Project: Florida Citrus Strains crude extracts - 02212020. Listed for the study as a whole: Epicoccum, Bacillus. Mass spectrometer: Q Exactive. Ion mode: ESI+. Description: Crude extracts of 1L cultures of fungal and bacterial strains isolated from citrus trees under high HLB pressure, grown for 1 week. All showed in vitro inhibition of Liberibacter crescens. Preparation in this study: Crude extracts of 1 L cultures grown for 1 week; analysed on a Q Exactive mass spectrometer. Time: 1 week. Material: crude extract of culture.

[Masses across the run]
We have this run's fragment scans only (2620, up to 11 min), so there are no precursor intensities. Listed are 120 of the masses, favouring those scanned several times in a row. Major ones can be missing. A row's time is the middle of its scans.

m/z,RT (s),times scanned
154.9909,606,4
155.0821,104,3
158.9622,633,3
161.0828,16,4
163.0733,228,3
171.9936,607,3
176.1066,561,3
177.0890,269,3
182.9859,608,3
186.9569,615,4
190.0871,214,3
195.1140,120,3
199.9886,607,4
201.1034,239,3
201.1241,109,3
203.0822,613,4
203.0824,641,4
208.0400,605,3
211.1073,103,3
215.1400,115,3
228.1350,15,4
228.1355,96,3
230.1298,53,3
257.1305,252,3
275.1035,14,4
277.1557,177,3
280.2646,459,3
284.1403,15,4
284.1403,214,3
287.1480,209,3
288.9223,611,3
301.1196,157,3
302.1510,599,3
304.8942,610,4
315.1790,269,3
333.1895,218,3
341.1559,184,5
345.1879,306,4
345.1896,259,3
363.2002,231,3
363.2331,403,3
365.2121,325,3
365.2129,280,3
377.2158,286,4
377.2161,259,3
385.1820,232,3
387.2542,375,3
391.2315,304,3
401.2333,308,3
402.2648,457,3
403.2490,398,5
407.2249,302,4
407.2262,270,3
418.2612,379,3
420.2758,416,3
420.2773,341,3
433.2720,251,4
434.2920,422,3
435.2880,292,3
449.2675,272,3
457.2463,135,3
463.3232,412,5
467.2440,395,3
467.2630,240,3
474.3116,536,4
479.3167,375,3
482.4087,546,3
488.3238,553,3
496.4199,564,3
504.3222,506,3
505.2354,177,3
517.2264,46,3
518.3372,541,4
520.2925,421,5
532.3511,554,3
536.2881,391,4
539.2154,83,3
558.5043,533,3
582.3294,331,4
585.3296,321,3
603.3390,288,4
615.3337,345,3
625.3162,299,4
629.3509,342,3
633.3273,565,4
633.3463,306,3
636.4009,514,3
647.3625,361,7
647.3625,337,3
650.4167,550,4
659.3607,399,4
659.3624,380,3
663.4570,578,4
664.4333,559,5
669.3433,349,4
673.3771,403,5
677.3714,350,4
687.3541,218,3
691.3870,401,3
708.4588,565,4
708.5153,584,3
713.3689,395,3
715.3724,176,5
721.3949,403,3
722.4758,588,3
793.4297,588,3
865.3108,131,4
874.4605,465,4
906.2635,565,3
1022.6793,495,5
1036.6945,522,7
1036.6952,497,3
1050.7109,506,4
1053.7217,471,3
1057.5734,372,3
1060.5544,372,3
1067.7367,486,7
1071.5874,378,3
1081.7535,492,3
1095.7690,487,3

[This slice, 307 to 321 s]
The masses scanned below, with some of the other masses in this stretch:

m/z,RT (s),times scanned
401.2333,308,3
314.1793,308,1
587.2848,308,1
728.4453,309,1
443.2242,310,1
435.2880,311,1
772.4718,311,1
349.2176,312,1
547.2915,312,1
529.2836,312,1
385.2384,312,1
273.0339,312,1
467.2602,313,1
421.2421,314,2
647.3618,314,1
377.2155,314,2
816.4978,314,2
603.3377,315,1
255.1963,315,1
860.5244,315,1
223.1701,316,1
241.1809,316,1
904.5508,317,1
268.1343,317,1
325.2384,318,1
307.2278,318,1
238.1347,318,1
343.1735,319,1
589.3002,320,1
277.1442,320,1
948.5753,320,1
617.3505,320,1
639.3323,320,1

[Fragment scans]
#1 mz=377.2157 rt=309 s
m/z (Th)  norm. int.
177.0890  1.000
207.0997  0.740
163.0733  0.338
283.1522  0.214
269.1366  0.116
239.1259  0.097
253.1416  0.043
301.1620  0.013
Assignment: [M+H]+ of C14H28N6O6; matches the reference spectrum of COCN(CO)c1nc(N(COC)COC)nc(N(COC)COC)n1.
Annotated peaks:
283.1522 = C11H19N6O3+
253.1416 = C9H21N2O6+
239.1259 = C8H19N2O6+
207.0997 = C8H11N6O+
177.0890 = C7H9N6+
163.0733 = C6H7N6+

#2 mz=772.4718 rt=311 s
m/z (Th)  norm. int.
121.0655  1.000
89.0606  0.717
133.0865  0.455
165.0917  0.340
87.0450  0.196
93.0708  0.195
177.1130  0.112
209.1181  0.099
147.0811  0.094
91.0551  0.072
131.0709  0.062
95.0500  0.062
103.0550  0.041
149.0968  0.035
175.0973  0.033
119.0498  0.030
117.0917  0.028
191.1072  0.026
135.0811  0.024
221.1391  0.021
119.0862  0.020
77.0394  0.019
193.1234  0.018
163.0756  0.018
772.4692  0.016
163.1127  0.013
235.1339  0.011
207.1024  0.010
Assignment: [M+NH4]+ of C36H66O16, probably OCCOCCOCCOCCOCCOCCOCCOCCOCCOCCOCCOCCOCCOCCOCCOc1ccccc1.
Chance of each structure for C36H66O16 [M+NH4]+:
OCCOCCOCCOCCOCCOCCOCCOCCOCCOCCOCCOCCOCCOCCOCCOc1ccccc1 0.72
something else 0.28
Annotated peaks:
772.4692 = C36H70NO16+ precursor
209.1181 = C12H17O3+ from *CCOCCOCCOc1ccccc1
177.1130 = C8H17O4+ from *CCOCCOCCOCCO
165.0917 = C10H13O2+ from *CCOCCOc1ccccc1
147.0811 = C10H11O+
133.0865 = C6H13O3+ from *CCOCCOCCO
131.0709 = C6H11O3+
121.0655 = C8H9O+ from *CCOc1ccccc1
103.0550 = C8H7+
95.0500 = C6H7O+ from *Oc1ccccc1
93.0708 = C7H9+
91.0551 = C7H7+
89.0606 = C4H9O2+ from *CCOCCO
87.0450 = C4H7O2+

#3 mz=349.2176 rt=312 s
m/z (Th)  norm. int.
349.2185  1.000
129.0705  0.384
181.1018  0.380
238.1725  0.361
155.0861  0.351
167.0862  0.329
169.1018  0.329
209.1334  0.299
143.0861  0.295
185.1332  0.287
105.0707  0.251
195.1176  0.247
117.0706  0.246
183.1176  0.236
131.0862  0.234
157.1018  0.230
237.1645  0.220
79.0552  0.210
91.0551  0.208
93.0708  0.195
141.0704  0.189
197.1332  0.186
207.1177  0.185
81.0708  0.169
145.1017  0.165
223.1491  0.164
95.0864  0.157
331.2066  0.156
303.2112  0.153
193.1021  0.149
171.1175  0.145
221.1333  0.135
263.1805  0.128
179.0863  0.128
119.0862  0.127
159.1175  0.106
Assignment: Ion formula C24H29O2+; adduct and structure open.
Annotated peaks:
349.2185 = C24H29O2+ precursor
331.2066 = C24H27O+ loss of H2O
303.2112 = C23H27+ loss of CH2O2
263.1805 = C20H23+ loss of C4H6O2
238.1725 = C18H22+•
237.1645 = C18H21+
223.1491 = C17H19+
221.1333 = C17H17+
209.1334 = C16H17+
207.1177 = C16H15+
197.1332 = C15H17+
195.1176 = C15H15+
193.1021 = C15H13+
185.1332 = C14H17+
183.1176 = C14H15+
181.1018 = C14H13+
179.0863 = C14H11+
171.1175 = C13H15+
169.1018 = C13H13+
167.0862 = C13H11+
159.1175 = C12H15+
157.1018 = C12H13+
155.0861 = C12H11+
145.1017 = C11H13+
143.0861 = C11H11+
141.0704 = C11H9+
131.0862 = C10H11+
129.0705 = C10H9+
119.0862 = C9H11+
117.0706 = C9H9+
105.0707 = C8H9+
95.0864 = C7H11+
93.0708 = C7H9+
91.0551 = C7H7+
81.0708 = C6H9+
79.0552 = C6H7+

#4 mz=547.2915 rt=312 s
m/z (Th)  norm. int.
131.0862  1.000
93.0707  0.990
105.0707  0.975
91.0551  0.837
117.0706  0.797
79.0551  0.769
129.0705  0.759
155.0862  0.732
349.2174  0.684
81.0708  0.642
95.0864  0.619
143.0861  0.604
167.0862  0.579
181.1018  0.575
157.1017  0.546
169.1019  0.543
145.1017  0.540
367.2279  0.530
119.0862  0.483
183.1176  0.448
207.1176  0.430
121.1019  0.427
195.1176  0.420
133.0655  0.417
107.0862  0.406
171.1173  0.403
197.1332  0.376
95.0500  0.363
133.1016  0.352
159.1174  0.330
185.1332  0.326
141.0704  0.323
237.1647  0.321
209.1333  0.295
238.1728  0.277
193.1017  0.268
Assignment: Ion formula probably C30H43O9+.
Annotated peaks:
367.2279 = C24H31O3+
349.2174 = C24H29O2+
238.1728 = C18H22+•
237.1647 = C18H21+
209.1333 = C16H17+
207.1176 = C16H15+
197.1332 = C15H17+
195.1176 = C15H15+
193.1017 = C15H13+
185.1332 = C14H17+
183.1176 = C14H15+
181.1018 = C14H13+
171.1173 = C13H15+
169.1019 = C13H13+
167.0862 = C13H11+
159.1174 = C12H15+
157.1017 = C12H13+
155.0862 = C12H11+
145.1017 = C11H13+
143.0861 = C11H11+
141.0704 = C11H9+
133.1016 = C10H13+
133.0655 = C9H9O+
131.0862 = C10H11+
129.0705 = C10H9+
121.1019 = C9H13+
119.0862 = C9H11+
117.0706 = C9H9+
107.0862 = C8H11+
105.0707 = C8H9+
95.0864 = C7H11+
95.0500 = C6H7O+
93.0707 = C7H9+
91.0551 = C7H7+
81.0708 = C6H9+
79.0551 = C6H7+

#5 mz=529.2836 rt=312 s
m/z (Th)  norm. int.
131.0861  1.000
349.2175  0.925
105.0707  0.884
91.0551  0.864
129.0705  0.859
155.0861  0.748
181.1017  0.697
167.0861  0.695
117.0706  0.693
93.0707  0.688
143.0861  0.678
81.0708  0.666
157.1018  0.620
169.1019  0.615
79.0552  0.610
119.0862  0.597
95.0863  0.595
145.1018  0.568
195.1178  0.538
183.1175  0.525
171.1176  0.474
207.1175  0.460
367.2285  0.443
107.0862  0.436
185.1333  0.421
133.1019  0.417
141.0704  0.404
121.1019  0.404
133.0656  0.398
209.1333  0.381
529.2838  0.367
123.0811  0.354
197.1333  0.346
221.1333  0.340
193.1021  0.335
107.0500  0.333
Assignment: Ion formula probably C30H41O8+.
Annotated peaks:
529.2838 = C30H41O8+ precursor
367.2285 = C24H31O3+
349.2175 = C24H29O2+
221.1333 = C17H17+
209.1333 = C16H17+
207.1175 = C16H15+
197.1333 = C15H17+
195.1178 = C15H15+
193.1021 = C15H13+
185.1333 = C14H17+
183.1175 = C14H15+
181.1017 = C14H13+
171.1176 = C13H15+
169.1019 = C13H13+
167.0861 = C13H11+
157.1018 = C12H13+
155.0861 = C12H11+
145.1018 = C11H13+
143.0861 = C11H11+
141.0704 = C11H9+
133.1019 = C10H13+
133.0656 = C9H9O+
131.0861 = C10H11+
129.0705 = C10H9+
123.0811 = C8H11O+
121.1019 = C9H13+
119.0862 = C9H11+
117.0706 = C9H9+
107.0862 = C8H11+
107.0500 = C7H7O+
105.0707 = C8H9+
95.0863 = C7H11+
93.0707 = C7H9+
91.0551 = C7H7+
81.0708 = C6H9+
79.0552 = C6H7+

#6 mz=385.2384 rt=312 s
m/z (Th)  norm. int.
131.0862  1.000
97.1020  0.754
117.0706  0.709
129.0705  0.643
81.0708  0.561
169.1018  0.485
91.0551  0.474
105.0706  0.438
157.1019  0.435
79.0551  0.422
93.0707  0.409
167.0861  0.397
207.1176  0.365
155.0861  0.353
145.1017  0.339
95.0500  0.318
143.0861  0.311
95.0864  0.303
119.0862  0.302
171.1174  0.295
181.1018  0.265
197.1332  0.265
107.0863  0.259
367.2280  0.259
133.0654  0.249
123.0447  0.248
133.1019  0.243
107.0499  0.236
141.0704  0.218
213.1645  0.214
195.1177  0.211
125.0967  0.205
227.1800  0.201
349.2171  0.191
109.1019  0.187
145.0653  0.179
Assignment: Ion formula C24H33O4+; adduct and structure open.
Annotated peaks:
367.2280 = C24H31O3+ loss of H2O
349.2171 = C24H29O2+ loss of 2 H2O
227.1800 = C17H23+
213.1645 = C16H21+
207.1176 = C16H15+
197.1332 = C15H17+
195.1177 = C15H15+
181.1018 = C14H13+
171.1174 = C13H15+
169.1018 = C13H13+
167.0861 = C13H11+
157.1019 = C12H13+
155.0861 = C12H11+
145.1017 = C11H13+
145.0653 = C10H9O+
143.0861 = C11H11+
141.0704 = C11H9+
133.1019 = C10H13+
133.0654 = C9H9O+
131.0862 = C10H11+
129.0705 = C10H9+
125.0967 = C8H13O+
123.0447 = C7H7O2+
119.0862 = C9H11+
117.0706 = C9H9+
109.1019 = C8H13+
107.0863 = C8H11+
107.0499 = C7H7O+
105.0706 = C8H9+
97.1020 = C7H13+
95.0864 = C7H11+
95.0500 = C6H7O+
93.0707 = C7H9+
91.0551 = C7H7+
81.0708 = C6H9+
79.0551 = C6H7+

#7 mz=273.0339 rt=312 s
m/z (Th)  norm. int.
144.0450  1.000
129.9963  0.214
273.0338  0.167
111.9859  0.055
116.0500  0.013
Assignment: [M+H]+ of C13H8N2O3S, probably Indolokine A5, O=C(O)c1csc(C(=O)c2c[nH]c3ccccc23)n1.
Chance of each structure for C13H8N2O3S [M+H]+:
Indolokine A5, O=C(O)c1csc(C(=O)c2c[nH]c3ccccc23)n1 0.74
1H-indole-3-carbonyl 1,3-thiazole-4-carboxylate, O=C(OC(=O)c1c[nH]c2ccccc12)c1cscn1 0.03
something else 0.23
Annotated peaks:
273.0338 = C13H9N2O3S+ precursor
144.0450 = C9H6NO+ from *C(=O)c1c[nH]c2ccccc12
129.9963 = C4H4NO2S+ from *c1nc(C(=O)O)cs1
111.9859 = C4H2NOS+

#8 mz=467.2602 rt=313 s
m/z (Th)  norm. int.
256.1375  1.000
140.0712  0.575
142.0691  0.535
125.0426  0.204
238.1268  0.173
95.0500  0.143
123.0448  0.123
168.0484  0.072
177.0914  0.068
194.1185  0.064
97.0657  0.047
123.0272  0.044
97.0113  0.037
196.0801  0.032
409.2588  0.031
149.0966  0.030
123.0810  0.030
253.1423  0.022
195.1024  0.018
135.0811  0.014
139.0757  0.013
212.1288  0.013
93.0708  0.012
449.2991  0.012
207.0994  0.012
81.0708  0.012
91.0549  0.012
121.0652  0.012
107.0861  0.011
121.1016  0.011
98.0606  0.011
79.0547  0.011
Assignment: Fragments with one fitting formula: 140.0712 C7H10NO2+, 123.0448 C7H7O2+, 95.0500 C6H7O+. Ranked ion formulas (unconfirmed): C24H39N2O5S+, score 0.24.

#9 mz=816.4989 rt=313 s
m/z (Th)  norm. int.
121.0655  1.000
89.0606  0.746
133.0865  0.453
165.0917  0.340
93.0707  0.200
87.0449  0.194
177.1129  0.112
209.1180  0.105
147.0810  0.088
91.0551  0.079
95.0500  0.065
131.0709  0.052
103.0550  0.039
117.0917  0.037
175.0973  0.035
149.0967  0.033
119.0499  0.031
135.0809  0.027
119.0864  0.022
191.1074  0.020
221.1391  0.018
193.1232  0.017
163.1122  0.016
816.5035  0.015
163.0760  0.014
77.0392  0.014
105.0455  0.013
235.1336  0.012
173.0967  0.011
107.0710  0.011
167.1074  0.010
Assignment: Ion C38H74NO17+, likely [M+NH4]+ of C38H70O17; structure open.
Chance of each structure for C38H70O17 [M+NH4]+:
OCCOCCOCCOCCOCCOCCOCCOCCOCCOCCOCCOCCOCCOCCOCCOCCOc1ccccc1 (in silico) 0.21
something else 0.79
Annotated peaks:
816.5035 = C38H74NO17+ precursor
209.1180 = C12H17O3+
177.1129 = C8H17O4+
165.0917 = C10H13O2+
147.0810 = C10H11O+
133.0865 = C6H13O3+
131.0709 = C6H11O3+
121.0655 = C8H9O+
95.0500 = C6H7O+
93.0707 = C7H9+
91.0551 = C7H7+
89.0606 = C4H9O2+
87.0449 = C4H7O2+

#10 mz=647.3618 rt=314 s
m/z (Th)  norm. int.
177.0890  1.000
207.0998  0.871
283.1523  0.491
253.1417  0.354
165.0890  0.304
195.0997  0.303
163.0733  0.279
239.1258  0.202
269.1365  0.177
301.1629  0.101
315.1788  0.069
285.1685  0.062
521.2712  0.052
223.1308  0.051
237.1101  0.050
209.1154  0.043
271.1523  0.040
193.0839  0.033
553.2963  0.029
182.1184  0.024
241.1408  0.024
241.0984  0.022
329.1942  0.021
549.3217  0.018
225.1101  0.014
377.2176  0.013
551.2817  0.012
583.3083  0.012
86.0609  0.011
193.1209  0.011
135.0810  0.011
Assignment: Ion formula probably C24H47N12O9+.
Chance of each structure for C24H46N12O9 [M+H]+:
COCN(COC)c1nc(NCOCNc2nc(N(COC)COC)nc(N(COC)COC)n2)nc(N(COC)COC)n1 0.33
something else 0.67
Annotated peaks:
521.2712 = C19H37N8O9+
285.1685 = C11H21N6O3+
209.1154 = C8H13N6O+
207.0998 = C8H11N6O+
195.0997 = C7H11N6O+
177.0890 = C7H9N6+
165.0890 = C6H9N6+
163.0733 = C6H7N6+

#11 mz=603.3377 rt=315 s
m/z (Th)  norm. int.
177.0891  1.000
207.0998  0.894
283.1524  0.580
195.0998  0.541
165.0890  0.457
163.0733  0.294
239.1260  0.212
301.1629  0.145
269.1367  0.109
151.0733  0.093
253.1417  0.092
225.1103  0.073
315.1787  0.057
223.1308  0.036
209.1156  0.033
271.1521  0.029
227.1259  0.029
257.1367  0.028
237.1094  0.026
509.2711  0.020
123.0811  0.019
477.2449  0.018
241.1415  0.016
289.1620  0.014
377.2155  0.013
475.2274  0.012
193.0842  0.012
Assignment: Ranked ion formulas (unconfirmed): C28H52NaO12+, score 0.12.

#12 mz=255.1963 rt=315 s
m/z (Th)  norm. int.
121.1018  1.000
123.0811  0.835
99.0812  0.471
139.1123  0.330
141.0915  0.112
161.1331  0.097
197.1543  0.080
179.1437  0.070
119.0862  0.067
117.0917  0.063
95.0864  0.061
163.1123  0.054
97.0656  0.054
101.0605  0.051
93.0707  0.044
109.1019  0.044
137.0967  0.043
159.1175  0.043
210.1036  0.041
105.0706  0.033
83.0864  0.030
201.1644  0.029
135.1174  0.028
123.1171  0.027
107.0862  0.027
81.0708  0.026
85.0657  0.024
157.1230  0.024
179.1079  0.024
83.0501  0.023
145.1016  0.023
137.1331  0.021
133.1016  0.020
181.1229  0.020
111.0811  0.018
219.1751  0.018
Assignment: Ion formula C15H27O3+; adduct and structure open.
Annotated peaks:
197.1543 = C12H21O2+ loss of C3H6O
179.1437 = C12H19O+ loss of C3H8O2
161.1331 = C12H17+
159.1175 = C12H15+
141.0915 = C8H13O2+
139.1123 = C9H15O+
137.0967 = C9H13O+
123.0811 = C8H11O+
121.1018 = C9H13+
119.0862 = C9H11+
117.0917 = C6H13O2+
109.1019 = C8H13+
101.0605 = C5H9O2+
99.0812 = C6H11O+
97.0656 = C6H9O+
95.0864 = C7H11+
93.0707 = C7H9+

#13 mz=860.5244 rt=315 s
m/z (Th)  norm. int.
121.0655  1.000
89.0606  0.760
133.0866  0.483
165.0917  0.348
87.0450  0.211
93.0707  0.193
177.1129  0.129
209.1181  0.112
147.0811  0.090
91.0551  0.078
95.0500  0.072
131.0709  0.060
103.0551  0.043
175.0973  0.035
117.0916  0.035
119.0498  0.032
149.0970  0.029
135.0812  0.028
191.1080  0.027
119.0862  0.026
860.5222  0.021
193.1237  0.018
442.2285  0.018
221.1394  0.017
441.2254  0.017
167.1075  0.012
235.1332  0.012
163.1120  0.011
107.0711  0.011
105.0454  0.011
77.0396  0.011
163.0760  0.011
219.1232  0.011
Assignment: Fragments with one fitting formula: 133.0866 C6H13O3+, 131.0709 C6H11O3+, 121.0655 C8H9O+, 95.0500 C6H7O+, 93.0707 C7H9+, 91.0551 C7H7+, 89.0606 C4H9O2+, 87.0450 C4H7O2+. Possible markers: 133.0866 (polyethylene glycol unit), 89.0606 (polyethylene glycol unit).

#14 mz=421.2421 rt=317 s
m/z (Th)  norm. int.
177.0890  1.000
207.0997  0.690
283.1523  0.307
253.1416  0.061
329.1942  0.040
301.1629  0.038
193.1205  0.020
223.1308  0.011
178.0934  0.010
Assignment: [M+H]+ of C16H32N6O7, probably COCOCN(COC)c1nc(N(COC)COC)nc(N(COC)COC)n1.
Chance of each structure for C16H32N6O7 [M+H]+:
COCOCN(COC)c1nc(N(COC)COC)nc(N(COC)COC)n1 0.76
something else 0.24
Annotated peaks:
283.1523 = C10H23N2O7+
253.1416 = C9H21N2O6+
207.0997 = C8H11N6O+
177.0890 = C7H9N6+

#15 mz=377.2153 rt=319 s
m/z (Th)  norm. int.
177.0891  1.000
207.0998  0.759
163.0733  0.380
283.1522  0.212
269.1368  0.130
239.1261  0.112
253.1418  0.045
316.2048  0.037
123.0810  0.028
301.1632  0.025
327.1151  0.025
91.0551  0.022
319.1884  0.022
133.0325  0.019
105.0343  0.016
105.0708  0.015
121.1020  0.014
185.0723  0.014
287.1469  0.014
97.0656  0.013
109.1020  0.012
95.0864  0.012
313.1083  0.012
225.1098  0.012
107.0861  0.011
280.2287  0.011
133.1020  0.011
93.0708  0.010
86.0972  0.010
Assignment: [M+H]+ of C14H28N6O6; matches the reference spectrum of COCN(CO)c1nc(N(COC)COC)nc(N(COC)COC)n1. No standard was run, so an isomer is possible.
Annotated peaks:
301.1632 = C11H21N6O4+ loss of C3H8O2
287.1469 = C10H19N6O4+ loss of C4H10O2
283.1522 = C11H19N6O3+
225.1098 = C7H17N2O6+
207.0998 = C8H11N6O+
177.0891 = C7H9N6+
163.0733 = C6H7N6+
133.1020 = C10H13+
123.0810 = C8H11O+
121.1020 = C9H13+
109.1020 = C8H13+
107.0861 = C8H11+
105.0708 = C8H9+
97.0656 = C6H9O+
95.0864 = C7H11+
93.0708 = C7H9+

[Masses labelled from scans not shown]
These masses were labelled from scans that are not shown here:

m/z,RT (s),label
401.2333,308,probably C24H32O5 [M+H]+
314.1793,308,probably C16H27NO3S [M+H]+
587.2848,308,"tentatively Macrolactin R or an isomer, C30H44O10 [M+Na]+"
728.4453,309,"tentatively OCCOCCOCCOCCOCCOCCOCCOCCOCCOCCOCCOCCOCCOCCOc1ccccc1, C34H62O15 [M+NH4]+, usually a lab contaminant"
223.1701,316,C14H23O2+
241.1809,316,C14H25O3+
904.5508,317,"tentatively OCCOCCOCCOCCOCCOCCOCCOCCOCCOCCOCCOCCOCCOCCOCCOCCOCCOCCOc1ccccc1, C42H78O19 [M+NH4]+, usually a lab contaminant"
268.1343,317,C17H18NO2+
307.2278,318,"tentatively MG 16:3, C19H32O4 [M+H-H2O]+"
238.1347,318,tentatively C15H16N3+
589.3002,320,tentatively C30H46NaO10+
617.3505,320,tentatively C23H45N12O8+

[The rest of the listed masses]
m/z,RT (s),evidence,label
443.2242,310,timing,"probably [M+Na]+ of the molecule that gives 421.2421 (likely COCOCN(COC)c1nc(N(COC)COC)nc(N(COC)COC)n1), usually a lab contaminant"
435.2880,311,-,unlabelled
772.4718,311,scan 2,"likely OCCOCCOCCOCCOCCOCCOCCOCCOCCOCCOCCOCCOCCOCCOCCOc1ccccc1, C36H66O16 [M+NH4]+, usually a lab contaminant"
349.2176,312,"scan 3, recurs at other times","C24H29O2+ (perhaps background, or a peak's tail)"
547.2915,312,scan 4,tentatively C30H43O9+
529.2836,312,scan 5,tentatively C30H41O8+
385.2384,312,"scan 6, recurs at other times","C24H33O4+ (perhaps background, or a peak's tail)"
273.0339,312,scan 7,"likely Indolokine A5, C13H8N2O3S [M+H]+"
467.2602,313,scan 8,unlabelled
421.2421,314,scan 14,"likely COCOCN(COC)c1nc(N(COC)COC)nc(N(COC)COC)n1, C16H32N6O7 [M+H]+, usually a lab contaminant"
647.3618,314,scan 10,tentatively C24H47N12O9+
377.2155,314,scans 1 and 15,"putatively COCN(CO)c1nc(N(COC)COC)nc(N(COC)COC)n1, C14H28N6O6 [M+H]+, usually a lab contaminant"
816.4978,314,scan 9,"probably C38H70O17 [M+NH4]+, in a PEG-type series, so probably a contaminant"
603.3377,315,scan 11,unlabelled
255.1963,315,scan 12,C15H27O3+
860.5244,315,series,"likely a PEG-type polymer or detergent, in a series with steps of C2H4O"
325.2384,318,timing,probably [M+H]+ of the molecule that gives 307.2278 (tentatively MG 16:3)
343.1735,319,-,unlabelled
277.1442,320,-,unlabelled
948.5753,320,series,"likely a PEG-type polymer or detergent, in a series with steps of C2H4O"
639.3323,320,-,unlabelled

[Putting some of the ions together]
- At 314 s, 2 masses probably come from one molecule, likely COCOCN(COC)c1nc(N(COC)COC)nc(N(COC)COC)n1 (C16H32N6O7), usually a lab contaminant: 421.2421 [M+H]+ and 443.2242 [M+Na]+.
- At 318 s, 2 masses probably come from one molecule, tentatively MG 16:3 (C19H32O4): 307.2278 [M+H-H2O]+ and 325.2384 [M+H]+.